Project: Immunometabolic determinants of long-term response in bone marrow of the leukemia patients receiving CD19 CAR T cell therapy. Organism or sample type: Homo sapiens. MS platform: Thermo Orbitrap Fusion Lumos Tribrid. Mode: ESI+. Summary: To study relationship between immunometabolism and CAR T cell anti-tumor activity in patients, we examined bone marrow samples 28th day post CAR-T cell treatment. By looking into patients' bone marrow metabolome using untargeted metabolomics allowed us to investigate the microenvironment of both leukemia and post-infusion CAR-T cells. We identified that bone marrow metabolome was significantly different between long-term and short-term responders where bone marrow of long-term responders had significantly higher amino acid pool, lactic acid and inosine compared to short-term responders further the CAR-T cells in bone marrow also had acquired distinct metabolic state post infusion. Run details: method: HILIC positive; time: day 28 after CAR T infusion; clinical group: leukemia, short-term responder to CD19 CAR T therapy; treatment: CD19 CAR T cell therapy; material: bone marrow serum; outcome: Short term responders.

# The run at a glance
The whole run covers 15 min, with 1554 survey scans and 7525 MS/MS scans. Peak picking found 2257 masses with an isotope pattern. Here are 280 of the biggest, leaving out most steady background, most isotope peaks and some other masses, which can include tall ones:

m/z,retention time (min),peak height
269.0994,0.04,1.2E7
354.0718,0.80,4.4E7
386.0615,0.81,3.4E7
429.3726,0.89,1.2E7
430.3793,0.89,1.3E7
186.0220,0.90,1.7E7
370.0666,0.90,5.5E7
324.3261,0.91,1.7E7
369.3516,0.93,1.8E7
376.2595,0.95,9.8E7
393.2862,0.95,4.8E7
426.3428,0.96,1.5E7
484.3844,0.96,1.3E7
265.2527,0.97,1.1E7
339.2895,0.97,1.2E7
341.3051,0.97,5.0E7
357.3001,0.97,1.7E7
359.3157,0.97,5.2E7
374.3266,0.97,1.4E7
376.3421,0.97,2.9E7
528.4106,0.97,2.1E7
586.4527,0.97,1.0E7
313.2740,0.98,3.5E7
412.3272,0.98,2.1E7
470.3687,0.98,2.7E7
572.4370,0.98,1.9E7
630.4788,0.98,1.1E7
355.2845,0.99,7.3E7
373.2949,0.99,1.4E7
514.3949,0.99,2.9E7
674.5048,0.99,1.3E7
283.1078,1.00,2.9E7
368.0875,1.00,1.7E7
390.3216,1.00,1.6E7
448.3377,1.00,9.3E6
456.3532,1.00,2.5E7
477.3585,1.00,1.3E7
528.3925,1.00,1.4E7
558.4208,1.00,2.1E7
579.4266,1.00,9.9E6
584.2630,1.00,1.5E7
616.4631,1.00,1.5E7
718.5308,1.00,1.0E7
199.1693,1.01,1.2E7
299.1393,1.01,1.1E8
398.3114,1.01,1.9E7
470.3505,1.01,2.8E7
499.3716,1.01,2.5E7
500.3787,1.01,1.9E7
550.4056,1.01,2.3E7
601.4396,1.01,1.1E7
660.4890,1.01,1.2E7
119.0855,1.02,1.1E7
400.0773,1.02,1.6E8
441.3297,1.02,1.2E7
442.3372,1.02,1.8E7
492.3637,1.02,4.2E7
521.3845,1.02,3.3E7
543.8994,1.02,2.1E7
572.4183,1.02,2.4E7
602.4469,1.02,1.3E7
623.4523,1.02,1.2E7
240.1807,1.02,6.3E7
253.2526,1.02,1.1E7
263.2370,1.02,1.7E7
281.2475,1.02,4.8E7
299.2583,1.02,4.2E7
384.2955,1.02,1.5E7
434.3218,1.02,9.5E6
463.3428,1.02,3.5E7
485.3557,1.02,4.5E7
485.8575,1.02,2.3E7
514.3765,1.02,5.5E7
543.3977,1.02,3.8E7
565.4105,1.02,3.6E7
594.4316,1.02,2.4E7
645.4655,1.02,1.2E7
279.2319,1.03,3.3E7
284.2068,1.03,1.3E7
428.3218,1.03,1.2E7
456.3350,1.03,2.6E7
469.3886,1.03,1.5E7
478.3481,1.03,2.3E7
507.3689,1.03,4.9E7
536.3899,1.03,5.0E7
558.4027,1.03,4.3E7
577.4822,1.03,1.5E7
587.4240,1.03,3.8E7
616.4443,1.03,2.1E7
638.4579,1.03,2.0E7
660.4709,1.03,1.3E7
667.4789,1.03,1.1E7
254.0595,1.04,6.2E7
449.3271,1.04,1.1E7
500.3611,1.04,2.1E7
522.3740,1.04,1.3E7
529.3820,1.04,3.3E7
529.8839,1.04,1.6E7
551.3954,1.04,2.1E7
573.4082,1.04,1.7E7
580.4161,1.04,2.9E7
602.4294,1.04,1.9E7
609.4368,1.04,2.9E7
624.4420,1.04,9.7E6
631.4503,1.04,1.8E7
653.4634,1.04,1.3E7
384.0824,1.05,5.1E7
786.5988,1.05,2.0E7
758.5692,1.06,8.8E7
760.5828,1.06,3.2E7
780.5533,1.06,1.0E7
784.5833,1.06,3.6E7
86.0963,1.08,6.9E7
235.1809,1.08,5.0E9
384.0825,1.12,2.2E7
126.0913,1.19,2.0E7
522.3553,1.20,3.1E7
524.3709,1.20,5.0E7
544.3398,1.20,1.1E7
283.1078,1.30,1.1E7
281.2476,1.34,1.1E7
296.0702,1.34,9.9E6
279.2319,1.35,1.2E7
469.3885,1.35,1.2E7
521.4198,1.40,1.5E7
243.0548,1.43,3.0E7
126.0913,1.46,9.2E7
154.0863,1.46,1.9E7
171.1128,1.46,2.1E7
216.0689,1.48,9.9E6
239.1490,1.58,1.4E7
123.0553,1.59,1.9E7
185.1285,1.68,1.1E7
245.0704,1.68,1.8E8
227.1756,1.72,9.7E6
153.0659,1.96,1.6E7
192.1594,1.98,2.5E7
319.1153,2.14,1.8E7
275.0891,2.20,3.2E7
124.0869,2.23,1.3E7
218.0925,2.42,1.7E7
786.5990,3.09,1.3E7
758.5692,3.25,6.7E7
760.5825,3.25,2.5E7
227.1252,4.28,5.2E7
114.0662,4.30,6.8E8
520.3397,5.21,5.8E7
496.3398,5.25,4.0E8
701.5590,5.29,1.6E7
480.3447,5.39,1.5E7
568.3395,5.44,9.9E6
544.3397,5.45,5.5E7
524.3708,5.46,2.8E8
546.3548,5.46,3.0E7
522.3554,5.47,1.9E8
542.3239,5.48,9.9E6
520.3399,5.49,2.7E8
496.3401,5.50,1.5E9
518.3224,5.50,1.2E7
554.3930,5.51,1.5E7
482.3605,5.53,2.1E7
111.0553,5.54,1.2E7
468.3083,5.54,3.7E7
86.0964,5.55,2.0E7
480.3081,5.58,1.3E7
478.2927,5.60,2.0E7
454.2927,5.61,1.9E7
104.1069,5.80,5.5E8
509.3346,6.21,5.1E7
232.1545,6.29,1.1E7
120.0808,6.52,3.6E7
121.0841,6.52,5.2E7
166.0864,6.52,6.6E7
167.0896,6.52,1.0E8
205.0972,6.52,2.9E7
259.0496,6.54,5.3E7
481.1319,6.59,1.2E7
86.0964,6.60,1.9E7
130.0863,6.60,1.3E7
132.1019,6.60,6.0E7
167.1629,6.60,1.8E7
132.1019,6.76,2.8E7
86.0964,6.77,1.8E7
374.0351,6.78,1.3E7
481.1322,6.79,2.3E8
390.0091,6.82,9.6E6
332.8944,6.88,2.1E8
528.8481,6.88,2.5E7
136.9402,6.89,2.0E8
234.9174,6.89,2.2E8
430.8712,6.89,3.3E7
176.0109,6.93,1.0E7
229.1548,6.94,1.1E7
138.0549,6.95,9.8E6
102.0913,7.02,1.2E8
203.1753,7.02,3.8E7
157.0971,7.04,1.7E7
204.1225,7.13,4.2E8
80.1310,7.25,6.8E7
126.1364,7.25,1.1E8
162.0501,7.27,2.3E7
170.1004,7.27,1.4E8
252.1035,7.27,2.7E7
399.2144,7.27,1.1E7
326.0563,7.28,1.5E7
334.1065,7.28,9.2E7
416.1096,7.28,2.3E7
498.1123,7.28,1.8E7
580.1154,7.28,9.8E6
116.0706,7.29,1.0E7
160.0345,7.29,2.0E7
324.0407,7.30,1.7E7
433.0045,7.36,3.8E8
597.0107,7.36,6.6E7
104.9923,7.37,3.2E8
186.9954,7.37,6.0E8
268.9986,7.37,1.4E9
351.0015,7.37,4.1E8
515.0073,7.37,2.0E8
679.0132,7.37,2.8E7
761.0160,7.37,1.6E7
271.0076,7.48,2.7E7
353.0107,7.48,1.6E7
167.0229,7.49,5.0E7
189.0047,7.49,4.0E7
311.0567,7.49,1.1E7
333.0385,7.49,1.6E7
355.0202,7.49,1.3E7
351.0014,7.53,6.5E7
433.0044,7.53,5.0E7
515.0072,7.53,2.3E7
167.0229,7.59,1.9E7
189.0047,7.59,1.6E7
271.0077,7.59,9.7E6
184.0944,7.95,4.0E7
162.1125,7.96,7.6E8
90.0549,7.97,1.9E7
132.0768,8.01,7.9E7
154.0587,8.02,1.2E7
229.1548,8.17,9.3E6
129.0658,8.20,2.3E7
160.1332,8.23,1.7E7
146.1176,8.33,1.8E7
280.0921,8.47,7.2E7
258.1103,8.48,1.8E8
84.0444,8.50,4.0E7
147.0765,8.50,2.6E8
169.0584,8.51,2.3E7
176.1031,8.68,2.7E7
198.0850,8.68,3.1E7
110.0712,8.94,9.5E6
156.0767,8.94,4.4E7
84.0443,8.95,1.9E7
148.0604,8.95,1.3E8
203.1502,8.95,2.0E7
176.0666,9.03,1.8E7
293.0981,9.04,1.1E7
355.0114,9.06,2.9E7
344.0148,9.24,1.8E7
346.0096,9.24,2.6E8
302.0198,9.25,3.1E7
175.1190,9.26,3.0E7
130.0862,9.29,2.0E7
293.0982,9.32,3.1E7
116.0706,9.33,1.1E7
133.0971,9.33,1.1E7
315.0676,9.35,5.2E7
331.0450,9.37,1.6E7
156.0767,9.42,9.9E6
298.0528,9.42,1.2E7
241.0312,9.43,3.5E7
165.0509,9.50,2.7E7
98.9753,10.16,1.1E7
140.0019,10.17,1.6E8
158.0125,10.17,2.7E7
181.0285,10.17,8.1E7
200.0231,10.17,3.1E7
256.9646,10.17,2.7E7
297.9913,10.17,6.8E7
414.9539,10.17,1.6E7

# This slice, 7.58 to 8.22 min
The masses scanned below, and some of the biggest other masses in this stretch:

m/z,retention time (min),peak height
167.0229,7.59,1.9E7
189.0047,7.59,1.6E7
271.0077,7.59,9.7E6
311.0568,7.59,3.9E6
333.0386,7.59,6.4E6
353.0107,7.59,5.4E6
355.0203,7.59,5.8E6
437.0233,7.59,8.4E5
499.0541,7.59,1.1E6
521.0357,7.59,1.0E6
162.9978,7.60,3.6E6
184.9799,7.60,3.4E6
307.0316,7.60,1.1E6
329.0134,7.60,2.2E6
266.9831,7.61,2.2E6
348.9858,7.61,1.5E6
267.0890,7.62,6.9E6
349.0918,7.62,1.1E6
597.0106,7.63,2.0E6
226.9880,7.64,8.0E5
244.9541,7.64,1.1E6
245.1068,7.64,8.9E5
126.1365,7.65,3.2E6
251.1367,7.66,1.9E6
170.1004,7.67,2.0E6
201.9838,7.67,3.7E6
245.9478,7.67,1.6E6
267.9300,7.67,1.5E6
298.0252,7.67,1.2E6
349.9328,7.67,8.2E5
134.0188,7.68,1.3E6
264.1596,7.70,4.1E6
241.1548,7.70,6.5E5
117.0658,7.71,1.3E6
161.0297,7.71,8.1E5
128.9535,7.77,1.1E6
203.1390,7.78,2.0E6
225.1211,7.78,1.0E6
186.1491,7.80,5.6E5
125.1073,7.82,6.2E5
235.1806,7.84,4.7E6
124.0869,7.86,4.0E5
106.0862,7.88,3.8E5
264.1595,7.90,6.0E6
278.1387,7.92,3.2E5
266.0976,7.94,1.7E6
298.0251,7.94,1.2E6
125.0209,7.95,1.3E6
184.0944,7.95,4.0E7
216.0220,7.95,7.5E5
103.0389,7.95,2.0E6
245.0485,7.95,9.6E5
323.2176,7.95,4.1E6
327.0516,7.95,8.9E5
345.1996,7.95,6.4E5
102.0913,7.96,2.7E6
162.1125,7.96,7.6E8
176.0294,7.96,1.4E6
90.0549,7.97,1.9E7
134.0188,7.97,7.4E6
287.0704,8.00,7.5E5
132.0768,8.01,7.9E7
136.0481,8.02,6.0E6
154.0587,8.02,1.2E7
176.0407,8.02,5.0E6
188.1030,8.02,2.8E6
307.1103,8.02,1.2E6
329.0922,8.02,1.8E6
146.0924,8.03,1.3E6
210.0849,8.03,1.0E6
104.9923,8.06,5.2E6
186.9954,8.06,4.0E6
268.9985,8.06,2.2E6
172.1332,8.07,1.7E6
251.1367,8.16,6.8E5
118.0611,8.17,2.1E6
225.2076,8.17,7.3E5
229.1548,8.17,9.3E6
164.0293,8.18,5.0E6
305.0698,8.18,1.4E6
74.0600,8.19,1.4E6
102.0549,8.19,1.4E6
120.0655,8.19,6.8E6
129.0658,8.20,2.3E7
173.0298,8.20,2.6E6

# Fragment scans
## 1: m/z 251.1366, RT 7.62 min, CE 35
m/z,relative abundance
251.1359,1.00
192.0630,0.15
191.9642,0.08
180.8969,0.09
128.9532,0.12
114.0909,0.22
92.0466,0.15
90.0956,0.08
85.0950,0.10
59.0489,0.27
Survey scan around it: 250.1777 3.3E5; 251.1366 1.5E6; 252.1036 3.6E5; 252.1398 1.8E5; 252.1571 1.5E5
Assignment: Ion formula C11H20N2NaO3+; adduct and structure open. Another ion of the same compound would help confirm this.
Assigned peaks: m/z 251.1359 C11H20N2NaO3+ precursor; m/z 192.0630 C8H11NNaO3+ loss of C3H9N; m/z 114.0909 C6H12NO+ loss of C5H8NNaO2; m/z 92.0466 C4H7NNa+ loss of C7H13NO3; m/z 59.0489 C3H7O+ loss of C8H13N2NaO2

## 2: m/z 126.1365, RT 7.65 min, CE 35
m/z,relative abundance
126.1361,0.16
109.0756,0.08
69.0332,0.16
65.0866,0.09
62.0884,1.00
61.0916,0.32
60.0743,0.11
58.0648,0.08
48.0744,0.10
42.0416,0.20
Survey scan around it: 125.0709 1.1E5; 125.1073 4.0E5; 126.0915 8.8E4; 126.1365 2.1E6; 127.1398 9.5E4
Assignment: Not annotated.

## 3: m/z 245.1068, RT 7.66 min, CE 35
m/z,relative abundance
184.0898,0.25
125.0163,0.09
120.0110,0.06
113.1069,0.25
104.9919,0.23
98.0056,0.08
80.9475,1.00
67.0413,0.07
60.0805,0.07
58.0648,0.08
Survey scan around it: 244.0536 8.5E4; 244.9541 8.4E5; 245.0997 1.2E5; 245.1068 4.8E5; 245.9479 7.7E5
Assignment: By mass alone: 113.1069 C6H13N2+, 60.0805 C3H10N+, 58.0648 C3H8N+. The spectrum may be mixed.

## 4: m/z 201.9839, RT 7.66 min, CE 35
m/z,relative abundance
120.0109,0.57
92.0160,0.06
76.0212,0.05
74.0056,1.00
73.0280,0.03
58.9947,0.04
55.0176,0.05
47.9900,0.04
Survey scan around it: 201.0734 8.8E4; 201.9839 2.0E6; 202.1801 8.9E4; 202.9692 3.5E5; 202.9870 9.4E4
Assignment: [M+H]+ of C3H7NO5S2. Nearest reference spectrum Cysteine-S-sulfate, NC(CSS(=O)(=O)O)C(=O)O; the fit is partial, so an isomer is as likely.
Assigned peaks: m/z 120.0109 C3H6NO2S+ loss of H2O3S; m/z 92.0160 C2H6NOS+ loss of CH2O4S; m/z 74.0056 C2H4NS+ loss of CH4O5S; m/z 73.0280 C3H5O2+ loss of H3NO3S2; m/z 55.0176 C3H3O+

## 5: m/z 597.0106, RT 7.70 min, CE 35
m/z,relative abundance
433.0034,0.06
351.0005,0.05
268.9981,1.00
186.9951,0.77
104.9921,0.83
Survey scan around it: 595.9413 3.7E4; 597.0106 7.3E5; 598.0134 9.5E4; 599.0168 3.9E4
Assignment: Likely salt cluster ion: C14H21O14Na8+.

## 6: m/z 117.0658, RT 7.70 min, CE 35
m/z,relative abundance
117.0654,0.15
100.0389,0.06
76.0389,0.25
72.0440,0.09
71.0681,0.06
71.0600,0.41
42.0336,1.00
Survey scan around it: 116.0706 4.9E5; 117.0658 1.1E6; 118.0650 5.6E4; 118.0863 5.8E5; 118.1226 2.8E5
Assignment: C4H9N2O2+; most likely C4H8N2O2 as [M+H]+. No structure assigned.
Assigned peaks: m/z 117.0654 C4H9N2O2+ precursor; m/z 100.0389 C4H6NO2+ loss of NH3; m/z 76.0389 C2H6NO2+ loss of C2H3N; m/z 72.0440 C3H6NO+ loss of CH3NO; m/z 71.0600 C3H7N2+ loss of CH2O2; m/z 42.0336 C2H4N+ loss of C2H5NO2
Possible structures for C4H8N2O2 [M+H]+ (probability): 2-(1-aminoethylideneamino)acetic acid, CC(N)=NCC(=O)O, p=0.47; something else, p=0.53

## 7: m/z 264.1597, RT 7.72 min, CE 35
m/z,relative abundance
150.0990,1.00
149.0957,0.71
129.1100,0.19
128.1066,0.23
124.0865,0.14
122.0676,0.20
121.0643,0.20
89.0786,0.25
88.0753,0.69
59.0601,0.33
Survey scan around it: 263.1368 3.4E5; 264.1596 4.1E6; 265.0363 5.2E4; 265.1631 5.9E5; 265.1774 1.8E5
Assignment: C15H22NO3+; most likely C15H21NO3 as [M+H]+. No structure assigned. Much of the strong signal is not assigned to this ion.

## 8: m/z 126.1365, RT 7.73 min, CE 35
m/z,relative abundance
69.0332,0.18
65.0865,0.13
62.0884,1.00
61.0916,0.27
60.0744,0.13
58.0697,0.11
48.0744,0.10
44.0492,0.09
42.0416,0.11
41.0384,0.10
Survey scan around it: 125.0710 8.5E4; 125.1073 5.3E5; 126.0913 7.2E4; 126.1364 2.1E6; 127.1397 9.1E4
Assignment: Not annotated.

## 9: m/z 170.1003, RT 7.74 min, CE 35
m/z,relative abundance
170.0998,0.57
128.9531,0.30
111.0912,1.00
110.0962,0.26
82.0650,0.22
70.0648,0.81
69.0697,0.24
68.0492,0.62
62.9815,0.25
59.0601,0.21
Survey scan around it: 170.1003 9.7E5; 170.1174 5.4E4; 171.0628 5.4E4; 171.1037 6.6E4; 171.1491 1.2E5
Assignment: By mass alone: 110.0962 C7H12N+, 82.0650 C5H8N+, 70.0648 C4H8N+, 69.0697 C5H9+, 68.0492 C4H6N+, 59.0601 C2H7N2+. Commonly read as 70.0648 (proline immonium), though other structures fit.

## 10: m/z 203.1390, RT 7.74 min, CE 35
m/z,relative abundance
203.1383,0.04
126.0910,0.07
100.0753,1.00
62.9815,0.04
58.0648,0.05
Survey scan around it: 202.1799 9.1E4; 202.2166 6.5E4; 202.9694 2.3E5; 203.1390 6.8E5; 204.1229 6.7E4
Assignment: Ion formula C9H19N2O3+; adduct and structure open.
Assigned peaks: m/z 203.1383 C9H19N2O3+ precursor; m/z 126.0910 C7H12NO+ loss of C2H7NO2; m/z 100.0753 C5H10NO+ loss of C4H9NO2; m/z 58.0648 C3H8N+ loss of C6H11NO3

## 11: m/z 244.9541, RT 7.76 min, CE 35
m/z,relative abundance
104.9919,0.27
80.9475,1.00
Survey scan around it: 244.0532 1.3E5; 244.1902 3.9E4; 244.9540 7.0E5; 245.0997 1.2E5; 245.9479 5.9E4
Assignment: Likely salt cluster ion: C4H6O4ClNa4+.

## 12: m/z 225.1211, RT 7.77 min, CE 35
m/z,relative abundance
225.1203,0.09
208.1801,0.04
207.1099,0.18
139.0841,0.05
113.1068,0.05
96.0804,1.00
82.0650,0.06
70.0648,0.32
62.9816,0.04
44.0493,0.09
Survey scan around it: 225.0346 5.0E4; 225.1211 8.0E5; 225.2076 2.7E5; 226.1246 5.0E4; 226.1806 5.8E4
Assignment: Tentatively N-Acetylisoputreanine, CC(=O)NCCCNCCCC(=O)O (C9H18N2O3, [M+Na]+). Another ion of the same compound would help confirm this.
Assigned peaks: m/z 225.1203 C9H18N2NaO3+ precursor; m/z 207.1099 C9H16N2NaO2+ loss of H2O; m/z 139.0841 C5H12N2NaO+ loss of C4H6O2; m/z 113.1068 C6H13N2+ loss of C3H5NaO3; m/z 96.0804 C6H10N+ loss of C3H8NNaO3; m/z 82.0650 C5H8N+ loss of C4H10NNaO3; m/z 70.0648 C4H8N+ loss of C5H10NNaO3; m/z 44.0493 C2H6N+ loss of C7H12NNaO3

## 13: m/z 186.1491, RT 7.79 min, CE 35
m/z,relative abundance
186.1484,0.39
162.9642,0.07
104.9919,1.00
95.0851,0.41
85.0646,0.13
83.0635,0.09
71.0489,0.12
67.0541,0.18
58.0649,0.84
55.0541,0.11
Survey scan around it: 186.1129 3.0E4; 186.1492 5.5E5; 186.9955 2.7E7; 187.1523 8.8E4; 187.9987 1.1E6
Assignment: Ion formula probably C10H20NO2+.
Assigned peaks: m/z 186.1484 C10H20NO2+ precursor; m/z 95.0851 C7H11+ loss of C3H9NO2; m/z 85.0646 C5H9O+ loss of C5H11NO; m/z 71.0489 C4H7O+ loss of C6H13NO; m/z 67.0541 C5H7+ loss of C5H13NO2; m/z 58.0649 C3H8N+ loss of C7H12O2; m/z 55.0541 C4H7+ loss of C6H13NO2

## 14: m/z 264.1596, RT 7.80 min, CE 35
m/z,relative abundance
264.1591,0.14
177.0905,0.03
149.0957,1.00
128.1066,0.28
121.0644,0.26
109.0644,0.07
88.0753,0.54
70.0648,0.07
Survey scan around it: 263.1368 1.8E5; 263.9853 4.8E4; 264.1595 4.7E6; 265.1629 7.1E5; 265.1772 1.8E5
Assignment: Ion formula C15H22NO3+; adduct and structure open.
Assigned peaks: m/z 264.1591 C15H22NO3+ precursor; m/z 149.0957 C10H13O+ loss of C5H9NO2; m/z 128.1066 C7H14NO+ loss of C8H8O2; m/z 121.0644 C8H9O+ loss of C7H13NO2; m/z 109.0644 C7H9O+ loss of C8H13NO2; m/z 88.0753 C4H10NO+ loss of C11H12O2; m/z 70.0648 C4H8N+ loss of C11H14O3

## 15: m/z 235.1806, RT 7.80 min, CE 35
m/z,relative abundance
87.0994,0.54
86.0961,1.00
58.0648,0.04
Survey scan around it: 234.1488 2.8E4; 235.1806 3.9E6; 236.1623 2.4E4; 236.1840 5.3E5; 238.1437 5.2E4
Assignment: C14H23N2O+; most likely C14H22N2O as [M+H]+. No structure assigned.
Assigned peaks: m/z 86.0961 C5H12N+ loss of C9H11NO; m/z 58.0648 C3H8N+ loss of C11H15NO

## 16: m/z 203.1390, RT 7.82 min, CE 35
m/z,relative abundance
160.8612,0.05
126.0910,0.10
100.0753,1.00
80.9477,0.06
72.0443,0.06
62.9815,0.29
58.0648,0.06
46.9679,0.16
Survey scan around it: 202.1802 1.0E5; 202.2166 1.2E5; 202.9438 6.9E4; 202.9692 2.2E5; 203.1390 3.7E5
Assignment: Comes out with scan 12, and the two masses fit one molecule, C9H18N2O3, as [M+Na]+ there and [M+H]+ here. The ion is then C9H19N2O3+.
Assigned peaks: m/z 126.0910 C7H12NO+ loss of C2H7NO2; m/z 100.0753 C5H10NO+ loss of C4H9NO2; m/z 72.0443 C3H6NO+ loss of C6H13NO2; m/z 58.0648 C3H8N+ loss of C6H11NO3
Possible structures for C9H18N2O3 [M+H]+ (probability): N-Acetylisoputreanine, CC(=O)NCCCNCCCC(=O)O, p=0.53; something else, p=0.47

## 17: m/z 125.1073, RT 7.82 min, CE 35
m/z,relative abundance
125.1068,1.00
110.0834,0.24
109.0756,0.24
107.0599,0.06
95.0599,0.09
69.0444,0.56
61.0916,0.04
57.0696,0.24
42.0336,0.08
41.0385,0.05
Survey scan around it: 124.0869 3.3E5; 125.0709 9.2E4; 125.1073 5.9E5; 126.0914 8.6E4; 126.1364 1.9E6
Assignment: Ion formula C7H13N2+; adduct and structure open. Likely class: Azoles.
Assigned peaks: m/z 125.1068 C7H13N2+ precursor; m/z 109.0756 C6H9N2+ loss of CH4; m/z 95.0599 C5H7N2+ loss of C2H6; m/z 69.0444 C3H5N2+ loss of C4H8; m/z 57.0696 C4H9+ loss of C3H4N2; m/z 42.0336 C2H4N+ loss of C5H9N; m/z 41.0385 C3H5+ loss of C4H8N2

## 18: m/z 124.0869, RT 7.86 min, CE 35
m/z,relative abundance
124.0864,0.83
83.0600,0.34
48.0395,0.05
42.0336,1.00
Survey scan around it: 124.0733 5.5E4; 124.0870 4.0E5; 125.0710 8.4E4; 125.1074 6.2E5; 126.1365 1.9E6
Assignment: Ion formula C6H10N3+; adduct and structure open.
Assigned peaks: m/z 124.0864 C6H10N3+ precursor; m/z 83.0600 C4H7N2+ loss of C2H3N; m/z 42.0336 C2H4N+ loss of C4H6N2

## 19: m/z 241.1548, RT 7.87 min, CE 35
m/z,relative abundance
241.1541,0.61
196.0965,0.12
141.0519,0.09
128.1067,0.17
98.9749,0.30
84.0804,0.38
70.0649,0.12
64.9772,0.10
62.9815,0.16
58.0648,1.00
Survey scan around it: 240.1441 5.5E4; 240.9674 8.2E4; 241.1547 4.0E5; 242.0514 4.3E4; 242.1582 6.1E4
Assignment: Ion formula C12H21N2O3+; adduct and structure open.
Assigned peaks: m/z 241.1541 C12H21N2O3+ precursor; m/z 196.0965 C10H14NO3+ loss of C2H7N; m/z 128.1067 C7H14NO+ loss of C5H7NO2; m/z 84.0804 C5H10N+ loss of C7H11NO3; m/z 70.0649 C4H8N+ loss of C8H13NO3; m/z 58.0648 C3H8N+ loss of C9H13NO3

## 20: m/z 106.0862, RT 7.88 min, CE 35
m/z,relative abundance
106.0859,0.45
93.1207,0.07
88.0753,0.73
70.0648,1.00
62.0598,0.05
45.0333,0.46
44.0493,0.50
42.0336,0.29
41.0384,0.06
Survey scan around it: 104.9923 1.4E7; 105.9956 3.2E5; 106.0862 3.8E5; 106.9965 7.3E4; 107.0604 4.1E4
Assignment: C4H11NO2, seen as [M+H]+. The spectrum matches Diethanolamine, OCCNCCO (MSI level 2).
Assigned peaks: m/z 106.0859 C4H12NO2+ precursor; m/z 88.0753 C4H10NO+ loss of H2O; m/z 70.0648 C4H8N+ loss of 2 H2O; m/z 62.0598 C2H8NO+ loss of C2H4O; m/z 45.0333 C2H5O+ loss of C2H7NO; m/z 44.0493 C2H6N+ loss of C2H6O2; m/z 42.0336 C2H4N+; m/z 41.0384 C3H5+

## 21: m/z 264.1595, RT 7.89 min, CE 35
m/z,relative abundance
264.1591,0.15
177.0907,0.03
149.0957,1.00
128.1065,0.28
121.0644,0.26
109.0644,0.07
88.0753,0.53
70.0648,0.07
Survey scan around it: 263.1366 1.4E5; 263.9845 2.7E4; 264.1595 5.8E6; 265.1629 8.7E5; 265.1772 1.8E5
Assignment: Ion formula C15H22NO3+; adduct and structure open.
Assigned peaks: m/z 264.1591 C15H22NO3+ precursor; m/z 149.0957 C10H13O+ loss of C5H9NO2; m/z 128.1065 C7H14NO+ loss of C8H8O2; m/z 121.0644 C8H9O+ loss of C7H13NO2; m/z 109.0644 C7H9O+ loss of C8H13NO2; m/z 88.0753 C4H10NO+ loss of C11H12O2; m/z 70.0648 C4H8N+ loss of C11H14O3

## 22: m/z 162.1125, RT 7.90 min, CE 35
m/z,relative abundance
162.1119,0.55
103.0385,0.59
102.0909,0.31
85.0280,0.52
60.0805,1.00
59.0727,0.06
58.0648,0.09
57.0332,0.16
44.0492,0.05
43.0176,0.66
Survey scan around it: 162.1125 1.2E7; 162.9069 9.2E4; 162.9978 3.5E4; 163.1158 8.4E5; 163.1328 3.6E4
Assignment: Ion formula C7H16NO3+; adduct and structure open.
Assigned peaks: m/z 162.1119 C7H16NO3+ precursor; m/z 103.0385 C4H7O3+ loss of C3H9N; m/z 102.0909 C5H12NO+ loss of C2H4O2; m/z 85.0280 C4H5O2+; m/z 60.0805 C3H10N+ loss of C4H6O3; m/z 58.0648 C3H8N+ loss of C4H8O3; m/z 57.0332 C3H5O+ loss of C4H11NO2; m/z 44.0492 C2H6N+ loss of C5H10O3; m/z 43.0176 C2H3O+ loss of C5H13NO2

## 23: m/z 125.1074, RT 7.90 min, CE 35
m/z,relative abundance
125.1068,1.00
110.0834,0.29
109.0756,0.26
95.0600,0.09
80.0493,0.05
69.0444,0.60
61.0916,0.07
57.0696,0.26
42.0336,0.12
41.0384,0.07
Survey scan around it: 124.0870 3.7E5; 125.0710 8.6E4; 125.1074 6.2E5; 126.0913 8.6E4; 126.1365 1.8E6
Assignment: Ion formula C7H13N2+; adduct and structure open.
Assigned peaks: m/z 125.1068 C7H13N2+ precursor; m/z 109.0756 C6H9N2+ loss of CH4; m/z 95.0600 C5H7N2+ loss of C2H6; m/z 80.0493 C5H6N+ loss of C2H7N; m/z 69.0444 C3H5N2+ loss of C4H8; m/z 57.0696 C4H9+ loss of C3H4N2; m/z 42.0336 C2H4N+ loss of C5H9N; m/z 41.0384 C3H5+ loss of C4H8N2

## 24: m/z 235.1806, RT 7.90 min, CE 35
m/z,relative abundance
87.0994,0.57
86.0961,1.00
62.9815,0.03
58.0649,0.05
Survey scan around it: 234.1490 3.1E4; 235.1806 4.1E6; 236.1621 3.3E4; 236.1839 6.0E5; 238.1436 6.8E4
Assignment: C14H23N2O+; most likely C14H22N2O as [M+H]+. No structure assigned. Likely class: Benzene and substituted derivatives.
Assigned peaks: m/z 86.0961 C5H12N+ loss of C9H11NO; m/z 58.0649 C3H8N+ loss of C11H15NO

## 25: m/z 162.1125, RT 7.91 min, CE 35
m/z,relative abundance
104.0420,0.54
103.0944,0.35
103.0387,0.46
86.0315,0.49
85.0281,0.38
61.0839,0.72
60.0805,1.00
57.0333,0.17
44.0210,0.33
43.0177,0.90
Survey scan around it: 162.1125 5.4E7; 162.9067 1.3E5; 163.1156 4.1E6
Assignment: Ion formula C7H16NO3+; adduct and structure open.
Assigned peaks: m/z 103.0387 C4H7O3+ loss of C3H9N; m/z 85.0281 C4H5O2+; m/z 60.0805 C3H10N+ loss of C4H6O3; m/z 57.0333 C3H5O+ loss of C4H11NO2; m/z 43.0177 C2H3O+ loss of C5H13NO2

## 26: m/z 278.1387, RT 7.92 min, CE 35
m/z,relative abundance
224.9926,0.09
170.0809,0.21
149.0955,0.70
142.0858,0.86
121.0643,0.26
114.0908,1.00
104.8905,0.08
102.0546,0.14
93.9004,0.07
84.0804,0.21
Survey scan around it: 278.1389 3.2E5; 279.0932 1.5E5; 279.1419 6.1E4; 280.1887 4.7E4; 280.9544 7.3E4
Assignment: C15H20NO4+; most likely C15H19NO4 as [M+H]+. No structure assigned. Likely class: Carboxylic acids and derivatives.
Assigned peaks: m/z 170.0809 C8H12NO3+ loss of C7H8O; m/z 149.0955 C10H13O+ loss of C5H7NO3; m/z 142.0858 C7H12NO2+ loss of C8H8O2; m/z 121.0643 C8H9O+ loss of C7H11NO3; m/z 114.0908 C6H12NO+ loss of C9H8O3; m/z 102.0546 C4H8NO2+ loss of C11H12O2; m/z 84.0804 C5H10N+ loss of C10H10O4

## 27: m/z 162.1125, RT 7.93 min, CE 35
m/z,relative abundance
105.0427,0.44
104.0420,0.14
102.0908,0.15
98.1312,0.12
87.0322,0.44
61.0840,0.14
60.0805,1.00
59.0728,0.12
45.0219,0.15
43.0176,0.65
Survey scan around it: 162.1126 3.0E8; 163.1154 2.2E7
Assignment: Ion formula C7H16NO3+; adduct and structure open.
Assigned peaks: m/z 102.0908 C5H12NO+ loss of C2H4O2; m/z 60.0805 C3H10N+ loss of C4H6O3; m/z 43.0176 C2H3O+ loss of C5H13NO2

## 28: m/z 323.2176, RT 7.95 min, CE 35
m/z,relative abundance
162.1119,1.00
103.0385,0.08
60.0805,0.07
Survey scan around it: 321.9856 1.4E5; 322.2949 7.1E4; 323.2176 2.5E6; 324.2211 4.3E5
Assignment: Appears at about the same time as scan 22, and the two masses fit one molecule, C7H15NO3, as [M+H]+ there and [2M+H]+ here. The ion is then C14H31N2O6+.
Assigned peaks: m/z 162.1119 C7H16NO3+ loss of C7H15NO3; m/z 103.0385 C4H7O3+; m/z 60.0805 C3H10N+

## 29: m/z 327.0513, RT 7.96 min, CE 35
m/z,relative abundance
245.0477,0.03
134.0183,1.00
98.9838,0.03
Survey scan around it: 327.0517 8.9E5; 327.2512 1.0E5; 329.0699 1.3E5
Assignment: Ranked ion formulas (unconfirmed): C12H16NaO7S+, score 0.16.

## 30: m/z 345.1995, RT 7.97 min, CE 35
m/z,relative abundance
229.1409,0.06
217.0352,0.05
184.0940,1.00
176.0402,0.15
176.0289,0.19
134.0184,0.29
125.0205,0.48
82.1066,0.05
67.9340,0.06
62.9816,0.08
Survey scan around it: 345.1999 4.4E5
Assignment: Comes out with scan 22, and together they fit one molecule, C7H15NO3, as [M+H]+ there and [2M+Na]+ here. Tentatively Carnitine, C[N+](C)(C)CC(O)CC(=O)O (C7H15NO3, [2M+Na]+). Another ion of the same compound would help confirm this.
Assigned peaks: m/z 229.1409 C10H22NaO4+ loss of C4H8N2O2; m/z 184.0940 C7H15NNaO3+ loss of C7H15NO3; m/z 125.0205 C4H6NaO3+

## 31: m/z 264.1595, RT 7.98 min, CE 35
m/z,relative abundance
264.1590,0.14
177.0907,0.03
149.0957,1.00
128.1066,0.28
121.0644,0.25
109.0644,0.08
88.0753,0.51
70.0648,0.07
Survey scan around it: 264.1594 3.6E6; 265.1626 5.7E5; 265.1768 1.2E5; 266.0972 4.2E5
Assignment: Ion formula C15H22NO3+; adduct and structure open.
Assigned peaks: m/z 264.1590 C15H22NO3+ precursor; m/z 149.0957 C10H13O+ loss of C5H9NO2; m/z 128.1066 C7H14NO+ loss of C8H8O2; m/z 121.0644 C8H9O+ loss of C7H13NO2; m/z 109.0644 C7H9O+ loss of C8H13NO2; m/z 88.0753 C4H10NO+ loss of C11H12O2; m/z 70.0648 C4H8N+ loss of C11H14O3

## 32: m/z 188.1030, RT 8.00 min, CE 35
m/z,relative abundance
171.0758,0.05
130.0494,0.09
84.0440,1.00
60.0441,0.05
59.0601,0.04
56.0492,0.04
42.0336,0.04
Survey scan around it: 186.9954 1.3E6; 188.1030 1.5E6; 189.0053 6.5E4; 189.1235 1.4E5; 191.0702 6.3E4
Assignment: C7H14N3O3+; most likely C7H13N3O3 as [M+H]+. No structure assigned.
Assigned peaks: m/z 171.0758 C7H11N2O3+ loss of NH3; m/z 130.0494 C5H8NO3+ loss of C2H6N2; m/z 84.0440 C4H6NO+ loss of C3H8N2O2; m/z 60.0441 C2H6NO+ loss of C5H8N2O2; m/z 59.0601 C2H7N2+ loss of C5H7NO3; m/z 56.0492 C3H6N+ loss of C4H8N2O3; m/z 42.0336 C2H4N+ loss of C5H10N2O3
Possible structures for C7H13N3O3 [M+H]+ (probability): CC(=N)NC(=O)CCC(N)C(=O)O (in silico), p=0.16; 5-amino-2-(1-aminoethylideneamino)-5-oxopentanoic acid, CC(N)=NC(CCC(N)=O)C(=O)O, p=0.06; N-acetyl-2-aminopentanediamide, CC(=O)NC(=O)C(N)CCC(N)=O, p=0.05; CC(=O)NC(CCC(=N)N)C(=O)O (in silico), p=0.04; something else, p=0.69

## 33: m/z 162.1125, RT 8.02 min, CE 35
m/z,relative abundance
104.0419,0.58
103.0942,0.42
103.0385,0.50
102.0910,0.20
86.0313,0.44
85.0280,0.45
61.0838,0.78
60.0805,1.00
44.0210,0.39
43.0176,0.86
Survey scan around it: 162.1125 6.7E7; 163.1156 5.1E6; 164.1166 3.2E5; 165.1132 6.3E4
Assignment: Comes out with scan 30, and together they fit one molecule, C7H15NO3, as [2M+Na]+ there and [M+H]+ here. The ion is then C7H16NO3+.
Assigned peaks: m/z 103.0385 C4H7O3+ loss of C3H9N; m/z 102.0910 C5H12NO+ loss of C2H4O2; m/z 85.0280 C4H5O2+; m/z 60.0805 C3H10N+ loss of C4H6O3; m/z 43.0176 C2H3O+ loss of C5H13NO2

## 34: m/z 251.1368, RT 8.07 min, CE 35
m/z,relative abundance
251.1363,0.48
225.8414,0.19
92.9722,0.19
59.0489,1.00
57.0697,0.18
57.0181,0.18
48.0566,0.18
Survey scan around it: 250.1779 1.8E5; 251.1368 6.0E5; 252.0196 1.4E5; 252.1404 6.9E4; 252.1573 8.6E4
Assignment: Ion formula C11H20N2NaO3+; adduct and structure open. Another ion of the same compound would help confirm this.
Assigned peaks: m/z 251.1363 C11H20N2NaO3+ precursor; m/z 59.0489 C3H7O+ loss of C8H13N2NaO2; m/z 57.0697 C4H9+ loss of C7H11N2NaO3

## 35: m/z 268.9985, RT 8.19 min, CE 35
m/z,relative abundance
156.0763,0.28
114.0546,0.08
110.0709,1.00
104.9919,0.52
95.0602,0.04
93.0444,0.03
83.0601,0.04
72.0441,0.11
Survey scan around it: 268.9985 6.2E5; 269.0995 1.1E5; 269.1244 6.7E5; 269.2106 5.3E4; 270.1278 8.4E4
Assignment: Likely salt cluster ion: C6H9O6Na4+. A better scan would help confirm this. The spectrum may be mixed.

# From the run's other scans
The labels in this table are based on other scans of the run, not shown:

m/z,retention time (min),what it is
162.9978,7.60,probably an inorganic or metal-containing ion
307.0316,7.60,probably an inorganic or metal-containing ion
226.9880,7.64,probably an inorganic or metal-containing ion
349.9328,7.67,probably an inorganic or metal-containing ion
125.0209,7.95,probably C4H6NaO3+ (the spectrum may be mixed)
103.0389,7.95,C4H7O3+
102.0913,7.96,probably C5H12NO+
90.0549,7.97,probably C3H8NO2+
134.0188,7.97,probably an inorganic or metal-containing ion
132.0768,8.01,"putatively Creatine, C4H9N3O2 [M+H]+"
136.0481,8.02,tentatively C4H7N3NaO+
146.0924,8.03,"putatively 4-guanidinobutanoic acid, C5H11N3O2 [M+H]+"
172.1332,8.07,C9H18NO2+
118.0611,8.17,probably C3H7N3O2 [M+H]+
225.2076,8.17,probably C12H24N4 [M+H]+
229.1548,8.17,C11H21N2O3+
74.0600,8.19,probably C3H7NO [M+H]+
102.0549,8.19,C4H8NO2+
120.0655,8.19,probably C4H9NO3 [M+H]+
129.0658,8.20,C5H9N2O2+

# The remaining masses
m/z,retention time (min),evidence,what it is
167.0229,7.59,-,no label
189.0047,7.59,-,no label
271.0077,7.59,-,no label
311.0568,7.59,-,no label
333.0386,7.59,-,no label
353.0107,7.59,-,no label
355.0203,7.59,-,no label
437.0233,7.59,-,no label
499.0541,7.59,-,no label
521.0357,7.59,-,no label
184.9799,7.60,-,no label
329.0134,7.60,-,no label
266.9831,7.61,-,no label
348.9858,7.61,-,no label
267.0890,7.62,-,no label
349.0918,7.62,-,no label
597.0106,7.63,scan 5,probably a salt cluster ion
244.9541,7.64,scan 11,probably a salt cluster ion
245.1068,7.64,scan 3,no label
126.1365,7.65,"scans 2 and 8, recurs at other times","no label (perhaps background, or a peak's tail)"
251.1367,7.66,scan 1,probably C11H20N2NaO3+
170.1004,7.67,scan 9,no label
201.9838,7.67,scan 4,"tentatively Cysteine-S-sulfate or an isomer, C3H7NO5S2 [M+H]+"
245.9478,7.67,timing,probably [M+2Na-H]+ of the molecule that gives 201.9838 (tentatively Cysteine-S-sulfate or an isomer)
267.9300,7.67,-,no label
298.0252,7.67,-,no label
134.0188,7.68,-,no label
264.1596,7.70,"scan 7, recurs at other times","probably C15H21NO3 [M+H]+ (the spectrum may be mixed) (perhaps background, or a peak's tail)"
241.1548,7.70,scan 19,C12H21N2O3+
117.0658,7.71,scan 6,probably C4H8N2O2 [M+H]+
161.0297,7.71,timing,probably [M+2Na-H]+ of the molecule that gives 117.0658 (C4H8N2O2)
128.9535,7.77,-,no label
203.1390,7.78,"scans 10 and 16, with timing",probably [M+H]+ of the molecule that gives 225.1211 (tentatively N-Acetylisoputreanine)
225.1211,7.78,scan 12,"tentatively N-Acetylisoputreanine, C9H18N2O3 [M+Na]+"
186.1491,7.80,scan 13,tentatively C10H20NO2+
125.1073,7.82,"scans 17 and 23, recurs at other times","C7H13N2+ (perhaps background, or a peak's tail)"
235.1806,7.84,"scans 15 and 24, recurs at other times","probably C14H22N2O [M+H]+ (perhaps background, or a peak's tail)"
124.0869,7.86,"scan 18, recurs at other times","C6H10N3+ (perhaps background, or a peak's tail)"
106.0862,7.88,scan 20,"putatively Diethanolamine, C4H11NO2 [M+H]+, usually a lab contaminant"
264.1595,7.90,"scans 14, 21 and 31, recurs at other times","C15H22NO3+ (perhaps background, or a peak's tail)"
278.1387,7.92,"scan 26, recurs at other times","probably C15H19NO4 [M+H]+ (perhaps background, or a peak's tail)"
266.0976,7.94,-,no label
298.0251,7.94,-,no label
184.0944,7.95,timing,probably [M+Na]+ of the molecule that gives 345.1996 (tentatively Carnitine)
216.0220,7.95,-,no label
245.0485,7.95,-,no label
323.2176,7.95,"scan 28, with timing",probably [2M+H]+ of the molecule that gives 345.1996 (tentatively Carnitine)
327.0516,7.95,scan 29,no label
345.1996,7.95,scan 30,"tentatively Carnitine, C7H15NO3 [2M+Na]+"
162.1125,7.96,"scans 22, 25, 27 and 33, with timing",probably [M+H]+ of the molecule that gives 345.1996 (tentatively Carnitine)
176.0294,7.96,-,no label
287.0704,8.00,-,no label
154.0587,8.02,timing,probably [M+Na]+ of the molecule that gives 132.0768 (putatively Creatine)
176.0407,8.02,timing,probably [M+2Na-H]+ of the molecule that gives 132.0768 (putatively Creatine)
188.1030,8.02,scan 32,probably C7H13N3O3 [M+H]+
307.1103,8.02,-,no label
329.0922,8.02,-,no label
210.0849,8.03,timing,probably [M+Na]+ of the molecule that gives 188.1030 (C7H13N3O3)
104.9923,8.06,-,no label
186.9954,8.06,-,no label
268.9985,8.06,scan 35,probably a salt cluster ion
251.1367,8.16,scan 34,probably C11H20N2NaO3+
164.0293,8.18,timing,probably [M+2Na-H]+ of the molecule that gives 120.0655 (C4H9NO3)
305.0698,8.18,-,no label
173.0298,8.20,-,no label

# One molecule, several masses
- At 7.67 min, 2 masses probably come from one molecule, tentatively Cysteine-S-sulfate or an isomer (C3H7NO5S2): 201.9838 [M+H]+ and 245.9478 [M+2Na-H]+.
- At 7.71 min, 2 masses probably come from one molecule, C4H8N2O2: 117.0658 [M+H]+ and 161.0297 [M+2Na-H]+.
- At 7.78 min, 2 masses probably come from one molecule, tentatively N-Acetylisoputreanine (C9H18N2O3): 225.1211 [M+Na]+ and 203.1390 [M+H]+.
- At 7.95 min, 4 masses probably come from one molecule, tentatively Carnitine (C7H15NO3): 345.1996 [2M+Na]+, 162.1125 [M+H]+, 184.0944 [M+Na]+ and 323.2176 [2M+H]+.
- At 8.01 min, 3 masses probably come from one molecule, putatively Creatine (C4H9N3O2): 132.0768 [M+H]+, 154.0587 [M+Na]+ and 176.0407 [M+2Na-H]+.
- At 8.02 min, 2 masses probably come from one molecule, C7H13N3O3: 188.1030 [M+H]+ and 210.0849 [M+Na]+.
- At 8.19 min, 2 masses probably come from one molecule, C4H9NO3: 120.0655 [M+H]+ and 164.0293 [M+2Na-H]+.